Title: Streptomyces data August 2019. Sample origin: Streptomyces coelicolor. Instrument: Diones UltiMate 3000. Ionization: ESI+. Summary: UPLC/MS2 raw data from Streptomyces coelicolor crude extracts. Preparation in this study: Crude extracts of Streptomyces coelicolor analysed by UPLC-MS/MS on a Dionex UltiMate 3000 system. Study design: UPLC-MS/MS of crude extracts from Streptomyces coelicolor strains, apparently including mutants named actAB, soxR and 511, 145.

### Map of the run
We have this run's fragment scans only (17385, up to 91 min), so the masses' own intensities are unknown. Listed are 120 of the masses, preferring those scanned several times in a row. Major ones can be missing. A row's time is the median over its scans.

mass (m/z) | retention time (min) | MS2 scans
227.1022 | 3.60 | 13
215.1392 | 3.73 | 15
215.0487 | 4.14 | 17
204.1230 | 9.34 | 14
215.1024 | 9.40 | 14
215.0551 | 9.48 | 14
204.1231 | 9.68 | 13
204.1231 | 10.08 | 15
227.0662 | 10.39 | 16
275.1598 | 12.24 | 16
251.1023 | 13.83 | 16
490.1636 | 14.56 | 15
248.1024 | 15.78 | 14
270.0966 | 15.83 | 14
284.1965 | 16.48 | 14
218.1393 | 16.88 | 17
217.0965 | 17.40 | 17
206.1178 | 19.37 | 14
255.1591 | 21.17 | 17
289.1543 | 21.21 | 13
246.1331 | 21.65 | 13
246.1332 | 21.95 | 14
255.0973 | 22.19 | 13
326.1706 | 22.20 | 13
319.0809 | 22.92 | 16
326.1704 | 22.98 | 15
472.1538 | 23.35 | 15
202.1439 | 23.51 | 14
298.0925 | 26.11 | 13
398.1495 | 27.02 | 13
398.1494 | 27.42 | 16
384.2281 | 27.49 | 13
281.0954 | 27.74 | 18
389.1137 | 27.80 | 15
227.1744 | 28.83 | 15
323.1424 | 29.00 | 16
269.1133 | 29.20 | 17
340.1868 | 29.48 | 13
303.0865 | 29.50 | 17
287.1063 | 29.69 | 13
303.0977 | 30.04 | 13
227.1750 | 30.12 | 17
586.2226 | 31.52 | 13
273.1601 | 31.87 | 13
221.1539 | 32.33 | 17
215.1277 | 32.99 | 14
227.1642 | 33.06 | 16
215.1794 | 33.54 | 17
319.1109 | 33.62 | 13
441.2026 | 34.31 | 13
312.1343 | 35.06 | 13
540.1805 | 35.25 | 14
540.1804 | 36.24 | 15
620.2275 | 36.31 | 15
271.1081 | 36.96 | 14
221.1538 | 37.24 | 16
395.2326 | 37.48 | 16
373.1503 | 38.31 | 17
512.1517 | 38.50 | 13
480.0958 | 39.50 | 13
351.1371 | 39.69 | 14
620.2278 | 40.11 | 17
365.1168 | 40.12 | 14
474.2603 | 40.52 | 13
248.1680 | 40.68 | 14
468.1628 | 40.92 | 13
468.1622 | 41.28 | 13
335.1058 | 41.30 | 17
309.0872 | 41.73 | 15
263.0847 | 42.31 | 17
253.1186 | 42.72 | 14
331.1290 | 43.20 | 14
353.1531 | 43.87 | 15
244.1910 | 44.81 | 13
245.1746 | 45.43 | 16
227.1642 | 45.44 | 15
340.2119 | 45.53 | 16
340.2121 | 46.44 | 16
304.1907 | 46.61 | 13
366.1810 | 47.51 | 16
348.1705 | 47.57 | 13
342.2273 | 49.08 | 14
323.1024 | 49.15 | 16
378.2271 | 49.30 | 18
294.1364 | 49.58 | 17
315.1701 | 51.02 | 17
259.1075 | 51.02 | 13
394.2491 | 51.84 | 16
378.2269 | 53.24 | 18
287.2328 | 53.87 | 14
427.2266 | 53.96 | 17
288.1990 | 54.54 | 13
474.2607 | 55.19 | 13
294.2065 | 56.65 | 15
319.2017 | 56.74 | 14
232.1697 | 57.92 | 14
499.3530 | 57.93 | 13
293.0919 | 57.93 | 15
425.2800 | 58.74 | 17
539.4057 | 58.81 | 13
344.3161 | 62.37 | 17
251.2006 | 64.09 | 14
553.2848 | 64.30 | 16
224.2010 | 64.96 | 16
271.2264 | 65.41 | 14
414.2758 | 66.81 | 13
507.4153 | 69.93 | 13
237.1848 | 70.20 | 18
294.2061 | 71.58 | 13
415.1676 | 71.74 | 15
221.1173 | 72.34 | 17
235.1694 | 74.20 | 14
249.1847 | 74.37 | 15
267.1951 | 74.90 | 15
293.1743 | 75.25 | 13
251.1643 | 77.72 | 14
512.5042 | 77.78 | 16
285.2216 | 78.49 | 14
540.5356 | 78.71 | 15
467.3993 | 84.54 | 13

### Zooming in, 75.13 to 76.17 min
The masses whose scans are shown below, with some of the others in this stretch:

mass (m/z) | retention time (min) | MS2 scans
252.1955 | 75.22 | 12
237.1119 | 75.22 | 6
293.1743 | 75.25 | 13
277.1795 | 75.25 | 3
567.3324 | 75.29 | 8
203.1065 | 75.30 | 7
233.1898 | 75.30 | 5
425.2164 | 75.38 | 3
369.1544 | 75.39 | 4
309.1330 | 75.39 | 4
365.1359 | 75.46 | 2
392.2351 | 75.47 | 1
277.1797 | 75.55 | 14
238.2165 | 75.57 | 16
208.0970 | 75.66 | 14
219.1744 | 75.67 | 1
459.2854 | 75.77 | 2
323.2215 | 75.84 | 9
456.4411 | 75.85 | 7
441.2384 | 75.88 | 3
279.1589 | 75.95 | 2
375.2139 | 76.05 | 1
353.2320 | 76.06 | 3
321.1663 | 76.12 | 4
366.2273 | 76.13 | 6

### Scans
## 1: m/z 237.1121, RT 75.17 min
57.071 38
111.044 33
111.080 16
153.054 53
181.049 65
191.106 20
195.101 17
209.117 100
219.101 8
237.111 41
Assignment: Ion formula C13H17O4+; adduct and structure open.
Assigned peaks: 237.111 = C13H17O4+ (precursor) | 219.101 = C13H15O3+ | 209.117 = C12H17O3+ | 195.101 = C11H15O3+ | 191.106 = C12H15O2+ | 181.049 = C9H9O4+ | 153.054 = C8H9O3+ | 111.080 = C7H11O+ | 111.044 = C6H7O2+ | 57.071 = C4H9+

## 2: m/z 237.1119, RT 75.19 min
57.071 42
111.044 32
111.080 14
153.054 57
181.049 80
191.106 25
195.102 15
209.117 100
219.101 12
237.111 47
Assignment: Ion formula C13H17O4+; adduct and structure open.
Assigned peaks: 237.111 = C13H17O4+ (precursor) | 219.101 = C13H15O3+ | 209.117 = C12H17O3+ | 195.102 = C11H15O3+ | 191.106 = C12H15O2+ | 181.049 = C9H9O4+ | 153.054 = C8H9O3+ | 111.080 = C7H11O+ | 111.044 = C6H7O2+ | 57.071 = C4H9+

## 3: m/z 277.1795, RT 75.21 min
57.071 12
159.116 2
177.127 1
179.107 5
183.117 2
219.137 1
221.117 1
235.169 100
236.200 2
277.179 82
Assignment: [M+H]+ of C17H24O3; a weak lead is (2,6-ditert-butyl-4-formylphenyl) acetate, CC(=O)Oc1c(C(C)(C)C)cc(C=O)cc1C(C)(C)C or something close to it.
Assigned peaks: 277.179 = C17H25O3+ (precursor) | 235.169 = C15H23O2+ | 179.107 = C11H15O2+ | 57.071 = C4H9+
Ranked candidates for C17H24O3 [M+H]+: (2,6-ditert-butyl-4-formylphenyl) acetate, CC(=O)Oc1c(C(C)(C)C)cc(C=O)cc1C(C)(C)C (0.33) | (2,4-ditert-butyl-6-formylphenyl) acetate, CC(=O)Oc1c(C=O)cc(C(C)(C)C)cc1C(C)(C)C (0.05) | (3,6-ditert-butyl-2-formylphenyl) acetate, CC(=O)Oc1c(C(C)(C)C)ccc(C(C)(C)C)c1C=O (0.03) | CC(=O)OC=C1C=C(C(C)(C)C)C(=O)C(C(C)(C)C)=C1 (0.03) | none of these (0.56)

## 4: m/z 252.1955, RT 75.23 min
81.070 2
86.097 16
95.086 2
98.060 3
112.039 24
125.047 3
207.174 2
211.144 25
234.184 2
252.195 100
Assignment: Ion formula C15H26NO2+; adduct and structure open.
Assigned peaks: 252.195 = C15H26NO2+ (precursor) | 234.184 = C15H24NO+ | 207.174 = C14H23O+ | 112.039 = C5H6NO2+ | 98.060 = C5H8NO+ | 95.086 = C7H11+ | 86.097 = C5H12N+ | 81.070 = C6H9+

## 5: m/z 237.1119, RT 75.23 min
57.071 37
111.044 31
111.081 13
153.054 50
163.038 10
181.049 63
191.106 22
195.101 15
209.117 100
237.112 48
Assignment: Ion formula C13H17O4+; adduct and structure open.
Assigned peaks: 237.112 = C13H17O4+ (precursor) | 209.117 = C12H17O3+ | 195.101 = C11H15O3+ | 191.106 = C12H15O2+ | 181.049 = C9H9O4+ | 163.038 = C9H7O3+ | 153.054 = C8H9O3+ | 111.081 = C7H11O+ | 111.044 = C6H7O2+ | 57.071 = C4H9+

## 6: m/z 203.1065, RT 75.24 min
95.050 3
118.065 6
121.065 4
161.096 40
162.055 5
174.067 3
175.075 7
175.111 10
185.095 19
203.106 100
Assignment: Ion formula C13H15O2+; adduct and structure open.
Assigned peaks: 203.106 = C13H15O2+ (precursor) | 185.095 = C13H13O+ | 175.111 = C12H15O+ | 175.075 = C11H11O2+ | 161.096 = C11H13O+ | 121.065 = C8H9O+ | 95.050 = C6H7O+

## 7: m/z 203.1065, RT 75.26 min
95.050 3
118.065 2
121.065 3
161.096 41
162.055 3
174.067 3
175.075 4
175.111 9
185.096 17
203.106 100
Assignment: Ion formula C13H15O2+; adduct and structure open.
Assigned peaks: 203.106 = C13H15O2+ (precursor) | 185.096 = C13H13O+ | 175.111 = C12H15O+ | 175.075 = C11H11O2+ | 161.096 = C11H13O+ | 121.065 = C8H9O+ | 95.050 = C6H7O+

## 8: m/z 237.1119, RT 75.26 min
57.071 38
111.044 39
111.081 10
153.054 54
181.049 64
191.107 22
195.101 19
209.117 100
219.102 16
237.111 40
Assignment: Ion formula C13H17O4+; adduct and structure open.
Assigned peaks: 237.111 = C13H17O4+ (precursor) | 219.102 = C13H15O3+ | 209.117 = C12H17O3+ | 195.101 = C11H15O3+ | 191.107 = C12H15O2+ | 181.049 = C9H9O4+ | 153.054 = C8H9O3+ | 111.081 = C7H11O+ | 111.044 = C6H7O2+ | 57.071 = C4H9+

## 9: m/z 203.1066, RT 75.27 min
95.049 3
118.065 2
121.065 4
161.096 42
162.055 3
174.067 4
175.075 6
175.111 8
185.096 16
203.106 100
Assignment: Ion formula C13H15O2+; adduct and structure open.
Assigned peaks: 203.106 = C13H15O2+ (precursor) | 185.096 = C13H13O+ | 175.111 = C12H15O+ | 175.075 = C11H11O2+ | 161.096 = C11H13O+ | 121.065 = C8H9O+ | 95.049 = C6H7O+

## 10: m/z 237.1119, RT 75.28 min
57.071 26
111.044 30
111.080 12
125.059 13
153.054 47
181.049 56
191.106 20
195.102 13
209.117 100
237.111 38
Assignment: Ion formula C13H17O4+; adduct and structure open.
Assigned peaks: 237.111 = C13H17O4+ (precursor) | 209.117 = C12H17O3+ | 195.102 = C11H15O3+ | 191.106 = C12H15O2+ | 181.049 = C9H9O4+ | 153.054 = C8H9O3+ | 125.059 = C7H9O2+ | 111.080 = C7H11O+ | 111.044 = C6H7O2+ | 57.071 = C4H9+

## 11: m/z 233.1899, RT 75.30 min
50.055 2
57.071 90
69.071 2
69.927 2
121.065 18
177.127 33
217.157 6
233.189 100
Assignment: Ion formula C16H25O+; adduct and structure open.
Assigned peaks: 233.189 = C16H25O+ (precursor) | 217.157 = C15H21O+ | 177.127 = C12H17O+ | 121.065 = C8H9O+ | 57.071 = C4H9+

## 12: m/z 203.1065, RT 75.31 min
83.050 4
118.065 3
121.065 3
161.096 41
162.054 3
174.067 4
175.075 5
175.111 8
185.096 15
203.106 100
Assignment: Ion formula C13H15O2+; adduct and structure open.
Assigned peaks: 203.106 = C13H15O2+ (precursor) | 185.096 = C13H13O+ | 175.111 = C12H15O+ | 175.075 = C11H11O2+ | 161.096 = C11H13O+ | 121.065 = C8H9O+ | 83.050 = C5H7O+

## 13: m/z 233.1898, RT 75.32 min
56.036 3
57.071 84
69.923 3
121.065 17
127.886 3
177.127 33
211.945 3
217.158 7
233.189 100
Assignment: C16H25O+; most likely C16H24O as [M+H]+. No structure assigned.
Assigned peaks: 233.189 = C16H25O+ (precursor) | 217.158 = C15H21O+ | 177.127 = C12H17O+ | 121.065 = C8H9O+ | 57.071 = C4H9+
Ranked candidates for C16H24O [M+H]+: 1-(3,5-ditert-butylphenyl)ethanone, CC(=O)c1cc(C(C)(C)C)cc(C(C)(C)C)c1 (0.10) | 2,6-ditert-butyl-4-ethenylphenol, C=Cc1cc(C(C)(C)C)c(O)c(C(C)(C)C)c1 (0.08) | none of these (0.82)

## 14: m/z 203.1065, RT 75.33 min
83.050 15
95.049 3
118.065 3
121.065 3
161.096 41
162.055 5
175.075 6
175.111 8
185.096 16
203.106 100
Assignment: Ion formula C13H15O2+; adduct and structure open.
Assigned peaks: 203.106 = C13H15O2+ (precursor) | 185.096 = C13H13O+ | 175.111 = C12H15O+ | 175.075 = C11H11O2+ | 161.096 = C11H13O+ | 121.065 = C8H9O+ | 95.049 = C6H7O+ | 83.050 = C5H7O+

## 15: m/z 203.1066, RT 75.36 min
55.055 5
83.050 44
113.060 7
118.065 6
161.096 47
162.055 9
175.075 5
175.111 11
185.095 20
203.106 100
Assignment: Ion formula C13H15O2+; adduct and structure open.
Assigned peaks: 203.106 = C13H15O2+ (precursor) | 185.095 = C13H13O+ | 175.111 = C12H15O+ | 175.075 = C11H11O2+ | 161.096 = C11H13O+ | 113.060 = C6H9O2+ | 83.050 = C5H7O+ | 55.055 = C4H7+

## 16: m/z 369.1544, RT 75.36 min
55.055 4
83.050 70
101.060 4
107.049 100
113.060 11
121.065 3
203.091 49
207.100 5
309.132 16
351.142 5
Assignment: C18H25O8+; most likely C18H24O8 as [M+H]+. No structure assigned.
Assigned peaks: 351.142 = C18H23O7+ | 309.132 = C16H21O6+ | 207.100 = C12H15O3+ | 203.091 = C9H15O5+ | 113.060 = C6H9O2+ | 107.049 = C7H7O+ | 101.060 = C5H9O2+ | 83.050 = C5H7O+
Ranked candidates for C18H24O8 [M+H]+: CC(=O)OCC(CO)(COC(C)=O)COC(=O)CCc1ccc(O)cc1 (in silico) (0.19) | none of these (0.81)

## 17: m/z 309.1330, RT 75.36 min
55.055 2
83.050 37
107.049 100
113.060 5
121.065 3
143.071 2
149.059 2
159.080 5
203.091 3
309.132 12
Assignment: Ranked ion formulas (unconfirmed): C16H21O6+ 0.81. If right, neutral C16H20O6, [M+H]+. If C16H21O6+: fragments: 159.080 C11H11O+, 113.060 C6H9O2+, 107.049 C7H7O+, 83.050 C5H7O+.

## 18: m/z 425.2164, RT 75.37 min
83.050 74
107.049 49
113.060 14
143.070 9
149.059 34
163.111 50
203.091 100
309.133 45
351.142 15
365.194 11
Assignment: C22H33O8+; most likely C22H32O8 as [M+H]+. No structure assigned.
Assigned peaks: 365.194 = C20H29O6+ | 351.142 = C18H23O7+ | 309.133 = C16H21O6+ | 203.091 = C9H15O5+ | 163.111 = C11H15O+ | 149.059 = C9H9O2+ | 143.070 = C7H11O3+ | 113.060 = C6H9O2+ | 107.049 = C7H7O+ | 83.050 = C5H7O+
Ranked candidates for C22H32O8 [M+H]+: CC(=O)OCC(CO)(COC(C)=O)COC(=O)CCc1ccc(O)c(C(C)(C)C)c1 (in silico) (0.14) | none of these (0.86)

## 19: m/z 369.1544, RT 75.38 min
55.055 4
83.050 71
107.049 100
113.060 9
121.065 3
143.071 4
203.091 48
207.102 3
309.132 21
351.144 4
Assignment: C18H25O8+; most likely C18H24O8 as [M+H]+. No structure assigned.
Assigned peaks: 351.144 = C18H23O7+ | 309.132 = C16H21O6+ | 203.091 = C9H15O5+ | 113.060 = C6H9O2+ | 107.049 = C7H7O+ | 83.050 = C5H7O+ | 55.055 = C4H7+
Ranked candidates for C18H24O8 [M+H]+: CC(=O)OCC(CO)(COC(C)=O)COC(=O)CCc1ccc(O)cc1 (in silico) (0.19) | none of these (0.81)

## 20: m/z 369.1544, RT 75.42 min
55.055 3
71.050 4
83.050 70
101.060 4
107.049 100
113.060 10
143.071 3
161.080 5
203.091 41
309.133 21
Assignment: C18H25O8+; most likely C18H24O8 as [M+H]+. No structure assigned.
Assigned peaks: 309.133 = C16H21O6+ | 203.091 = C9H15O5+ | 161.080 = C7H13O4+ | 113.060 = C6H9O2+ | 107.049 = C7H7O+ | 101.060 = C5H9O2+ | 83.050 = C5H7O+
Ranked candidates for C18H24O8 [M+H]+: CC(=O)OCC(CO)(COC(C)=O)COC(=O)CCc1ccc(O)cc1 (in silico) (0.19) | none of these (0.81)

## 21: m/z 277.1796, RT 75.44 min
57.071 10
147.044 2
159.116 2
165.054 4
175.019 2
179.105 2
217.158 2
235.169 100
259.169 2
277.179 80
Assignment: Ion formula C17H25O3+; adduct and structure open.
Assigned peaks: 277.179 = C17H25O3+ (precursor) | 235.169 = C15H23O2+ | 57.071 = C4H9+

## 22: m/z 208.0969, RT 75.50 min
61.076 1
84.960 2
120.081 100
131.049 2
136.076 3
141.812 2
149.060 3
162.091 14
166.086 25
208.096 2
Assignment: C11H13NO3, seen as [M+H]+. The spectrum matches N-acetylphenylalanine, CC(=O)NC(Cc1ccccc1)C(=O)O (MSI level 2). Class: Carboxylic acids and derivatives.
Assigned peaks: 208.096 = C11H14NO3+ (precursor) | 166.086 = C9H12NO2+ | 162.091 = C10H12NO+ | 149.060 = C9H9O2+ | 131.049 = C9H7O+ | 120.081 = C8H10N+ phenylalanine immonium

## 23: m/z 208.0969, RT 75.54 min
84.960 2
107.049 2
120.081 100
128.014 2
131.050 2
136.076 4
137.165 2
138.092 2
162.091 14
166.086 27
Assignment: Neutral formula C11H13NO3 ([M+H]+); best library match N-acetylphenylalanine, SMILES CC(=O)NC(Cc1ccccc1)C(=O)O. Compound class: Organic acids and derivatives / Carboxylic acids and derivatives.
Assigned peaks: 166.086 = C9H12NO2+ | 162.091 = C10H12NO+ | 131.050 = C9H7O+ | 120.081 = C8H10N+ phenylalanine immonium

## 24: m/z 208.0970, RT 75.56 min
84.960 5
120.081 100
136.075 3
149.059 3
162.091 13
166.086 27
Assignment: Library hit: N-acetylphenylalanine; C11H13NO3; [M+H]+; CC(=O)NC(Cc1ccccc1)C(=O)O. (Organic acids and derivatives > Carboxylic acids and derivatives).
Assigned peaks: 166.086 = C9H12NO2+ | 162.091 = C10H12NO+ | 149.059 = C9H9O2+ | 120.081 = C8H10N+ phenylalanine immonium

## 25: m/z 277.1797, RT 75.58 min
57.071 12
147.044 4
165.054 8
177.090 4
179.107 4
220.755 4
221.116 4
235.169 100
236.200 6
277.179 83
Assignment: C17H25O3+; most likely C17H24O3 as [M+H]+. No structure assigned.
Assigned peaks: 277.179 = C17H25O3+ (precursor) | 235.169 = C15H23O2+ | 179.107 = C11H15O2+ | 177.090 = C11H13O2+ | 165.054 = C9H9O3+ | 57.071 = C4H9+
Ranked candidates for C17H24O3 [M+H]+: (2,6-ditert-butyl-4-formylphenyl) acetate, CC(=O)Oc1c(C(C)(C)C)cc(C=O)cc1C(C)(C)C (0.32) | (2,4-ditert-butyl-6-formylphenyl) acetate, CC(=O)Oc1c(C=O)cc(C(C)(C)C)cc1C(C)(C)C (0.05) | (3,6-ditert-butyl-2-formylphenyl) acetate, CC(=O)Oc1c(C(C)(C)C)ccc(C(C)(C)C)c1C=O (0.03) | CC(=O)OC=C1C=C(C(C)(C)C)C(=O)C(C(C)(C)C)=C1 (0.03) | none of these (0.57)

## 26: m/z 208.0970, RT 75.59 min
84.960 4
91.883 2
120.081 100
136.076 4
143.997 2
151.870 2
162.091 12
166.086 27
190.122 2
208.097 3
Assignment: Neutral formula C11H13NO3 ([M+H]+); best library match N-acetylphenylalanine, SMILES CC(=O)NC(Cc1ccccc1)C(=O)O. Compound class: Carboxylic acids and derivatives.
Assigned peaks: 208.097 = C11H14NO3+ (precursor) | 166.086 = C9H12NO2+ | 162.091 = C10H12NO+ | 120.081 = C8H10N+ phenylalanine immonium

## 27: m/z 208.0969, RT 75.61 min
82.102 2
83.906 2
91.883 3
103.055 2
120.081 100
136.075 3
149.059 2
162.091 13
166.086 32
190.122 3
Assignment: Likely N-acetylphenylalanine, CC(=O)NC(Cc1ccccc1)C(=O)O or a close isomer (C11H13NO3, [M+H]+). Likely class: Carboxylic acids and derivatives.
Assigned peaks: 166.086 = C9H12NO2+ | 162.091 = C10H12NO+ | 120.081 = C8H10N+
Ranked candidates for C11H13NO3 [M+H]+: N-acetylphenylalanine, CC(=O)NC(Cc1ccccc1)C(=O)O (0.46) | none of these (0.54)

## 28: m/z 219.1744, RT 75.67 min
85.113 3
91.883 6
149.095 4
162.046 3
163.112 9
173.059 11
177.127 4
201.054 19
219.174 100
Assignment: C15H23O+; most likely C15H22O as [M+H]+. No structure assigned.

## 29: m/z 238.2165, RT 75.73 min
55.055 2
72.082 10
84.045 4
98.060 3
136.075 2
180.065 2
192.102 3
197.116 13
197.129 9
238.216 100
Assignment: Tentative composition C15H28NO+.

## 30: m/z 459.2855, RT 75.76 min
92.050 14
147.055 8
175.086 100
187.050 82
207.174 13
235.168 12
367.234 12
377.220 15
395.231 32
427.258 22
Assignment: C26H39N2O5+; most likely C26H38N2O5 as [M+H]+. No structure assigned.
Assigned peaks: 427.258 = C25H35N2O4+ | 395.231 = C24H31N2O3+ | 377.220 = C24H29N2O2+ | 235.168 = C15H23O2+ | 207.174 = C14H23O+ | 187.050 = C10H7N2O2+ | 175.086 = C10H11N2O+ | 147.055 = C8H7N2O+ | 92.050 = C6H6N+

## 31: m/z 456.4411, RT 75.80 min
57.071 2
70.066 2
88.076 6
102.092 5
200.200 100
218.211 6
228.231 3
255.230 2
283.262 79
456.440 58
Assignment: Ranked ion formulas (unconfirmed): C28H58NO3+ 0.86. If right, neutral C28H57NO3, [M+H]+. If C28H58NO3+: fragments: 283.262 C18H35O2+, 218.211 C12H28NO2+, 200.200 C12H26NO+, 102.092 C5H12NO+, 88.076 C4H10NO+.

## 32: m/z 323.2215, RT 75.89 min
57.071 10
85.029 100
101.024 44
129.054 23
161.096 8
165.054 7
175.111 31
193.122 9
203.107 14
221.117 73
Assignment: C19H31O4+; most likely C19H30O4 as [M+H]+. No structure assigned.
Assigned peaks: 221.117 = C13H17O3+ | 193.122 = C12H17O2+ | 175.111 = C12H15O+ | 165.054 = C9H9O3+ | 161.096 = C11H13O+ | 129.054 = C6H9O3+ | 101.024 = C4H5O3+ | 85.029 = C4H5O2+ | 57.071 = C4H9+

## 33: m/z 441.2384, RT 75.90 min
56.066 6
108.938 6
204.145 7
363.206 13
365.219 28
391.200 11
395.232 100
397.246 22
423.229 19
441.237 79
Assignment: Formula only (level 4): C25H32N2O5, [M+H]+.
Assigned peaks: 441.237 = C25H33N2O5+ (precursor) | 423.229 = C25H31N2O4+ | 397.246 = C24H33N2O3+ | 395.232 = C24H31N2O3+ | 391.200 = C24H27N2O3+ | 363.206 = C23H27N2O2+

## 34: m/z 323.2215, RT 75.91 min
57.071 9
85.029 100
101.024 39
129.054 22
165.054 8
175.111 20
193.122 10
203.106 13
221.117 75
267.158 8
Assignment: C19H31O4+; most likely C19H30O4 as [M+H]+. No structure assigned.
Assigned peaks: 267.158 = C15H23O4+ | 221.117 = C13H17O3+ | 193.122 = C12H17O2+ | 175.111 = C12H15O+ | 165.054 = C9H9O3+ | 129.054 = C6H9O3+ | 101.024 = C4H5O3+ | 85.029 = C4H5O2+ | 57.071 = C4H9+

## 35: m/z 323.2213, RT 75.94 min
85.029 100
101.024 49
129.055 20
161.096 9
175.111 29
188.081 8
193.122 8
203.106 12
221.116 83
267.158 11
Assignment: C19H31O4+; most likely C19H30O4 as [M+H]+. No structure assigned.
Assigned peaks: 267.158 = C15H23O4+ | 221.116 = C13H17O3+ | 193.122 = C12H17O2+ | 175.111 = C12H15O+ | 161.096 = C11H13O+ | 129.055 = C6H9O3+ | 101.024 = C4H5O3+ | 85.029 = C4H5O2+

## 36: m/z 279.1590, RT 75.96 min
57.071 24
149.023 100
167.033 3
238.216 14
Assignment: [M+H]+ of C16H22O4; a weak lead is Dibutyl phthalate, CCCCOC(=O)c1ccccc1C(=O)OCCCC or something close to it. Likely class: Benzene and substituted derivatives.
Assigned peaks: 149.023 = C8H5O3+ | 57.071 = C4H9+

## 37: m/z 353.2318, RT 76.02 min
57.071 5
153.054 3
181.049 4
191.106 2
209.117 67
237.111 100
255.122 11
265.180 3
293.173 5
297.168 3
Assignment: C20H33O5+; most likely C20H32O5 as [M+H]+. No structure assigned.
Assigned peaks: 293.173 = C17H25O4+ | 255.122 = C13H19O5+ | 237.111 = C13H17O4+ | 209.117 = C12H17O3+ | 181.049 = C9H9O4+ | 57.071 = C4H9+

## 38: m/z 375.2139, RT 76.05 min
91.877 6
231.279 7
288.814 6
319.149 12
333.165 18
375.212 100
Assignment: Elutes with scan 37, and together they fit one molecule, C20H32O5, as [M+H]+ there and [M+Na]+ here. So this ion is probably C20H32NaO5+.
Assigned peaks: 375.212 = C20H32NaO5+ (precursor) | 333.165 = C17H26NaO5+ | 319.149 = C16H24NaO5+

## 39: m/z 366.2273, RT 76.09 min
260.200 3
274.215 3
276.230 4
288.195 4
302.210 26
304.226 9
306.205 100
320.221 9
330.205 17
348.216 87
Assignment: C20H32NO5+; most likely C20H31NO5 as [M+H]+. No structure assigned.
Assigned peaks: 348.216 = C20H30NO4+ | 330.205 = C20H28NO3+ | 320.221 = C19H30NO3+ | 306.205 = C18H28NO3+ | 304.226 = C19H30NO2+ | 302.210 = C19H28NO2+ | 276.230 = C18H30NO+

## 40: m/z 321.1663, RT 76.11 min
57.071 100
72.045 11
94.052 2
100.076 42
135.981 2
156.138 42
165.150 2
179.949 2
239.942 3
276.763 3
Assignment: Ranked ion formulas (unconfirmed): C13H25N2O7+ 0.29. Low-mass fragments fit 72.045 C3H6NO+, 57.071 C4H9+.

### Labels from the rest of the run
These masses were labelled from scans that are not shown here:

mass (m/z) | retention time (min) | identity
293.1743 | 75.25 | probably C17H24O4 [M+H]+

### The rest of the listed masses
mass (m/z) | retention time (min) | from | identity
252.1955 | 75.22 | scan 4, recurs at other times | C15H26NO2+ (perhaps background, or a peak's tail)
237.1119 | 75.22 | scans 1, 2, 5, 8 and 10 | C13H17O4+
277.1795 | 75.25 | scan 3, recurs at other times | tentatively (2,6-ditert-butyl-4-formylphenyl) acetate or an isomer, C17H24O3 [M+H]+, usually a lab contaminant (perhaps background, or a peak's tail)
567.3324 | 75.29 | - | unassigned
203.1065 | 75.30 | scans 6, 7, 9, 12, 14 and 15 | C13H15O2+
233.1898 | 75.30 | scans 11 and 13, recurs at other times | probably C16H24O [M+H]+ (perhaps background, or a peak's tail)
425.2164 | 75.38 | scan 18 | probably C22H32O8 [M+H]+
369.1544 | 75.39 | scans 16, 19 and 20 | probably C18H24O8 [M+H]+
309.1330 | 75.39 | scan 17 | unassigned
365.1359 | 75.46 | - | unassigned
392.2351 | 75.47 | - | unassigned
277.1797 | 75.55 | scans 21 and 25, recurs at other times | probably C17H24O3 [M+H]+ (perhaps background, or a peak's tail)
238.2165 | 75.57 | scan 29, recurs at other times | tentatively C15H28NO+ (perhaps background, or a peak's tail)
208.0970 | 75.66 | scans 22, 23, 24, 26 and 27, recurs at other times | putatively N-acetylphenylalanine, C11H13NO3 [M+H]+ (perhaps background, or a peak's tail)
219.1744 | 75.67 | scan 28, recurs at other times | probably C15H22O [M+H]+ (perhaps background, or a peak's tail)
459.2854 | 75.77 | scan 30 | probably C26H38N2O5 [M+H]+
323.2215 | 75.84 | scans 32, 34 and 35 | probably C19H30O4 [M+H]+
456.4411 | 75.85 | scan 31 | unassigned
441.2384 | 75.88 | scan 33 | probably C25H32N2O5 [M+H]+
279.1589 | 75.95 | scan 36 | tentatively Dibutyl phthalate or an isomer, C16H22O4 [M+H]+, usually a lab contaminant
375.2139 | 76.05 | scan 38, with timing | probably [M+Na]+ of the molecule that gives 353.2320 (C20H32O5)
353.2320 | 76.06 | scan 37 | probably C20H32O5 [M+H]+
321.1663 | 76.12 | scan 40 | unassigned
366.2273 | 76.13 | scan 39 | probably C20H31NO5 [M+H]+

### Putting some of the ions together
- At 76.06 min, 2 masses probably come from one molecule, C20H32O5: 353.2320 [M+H]+ and 375.2139 [M+Na]+.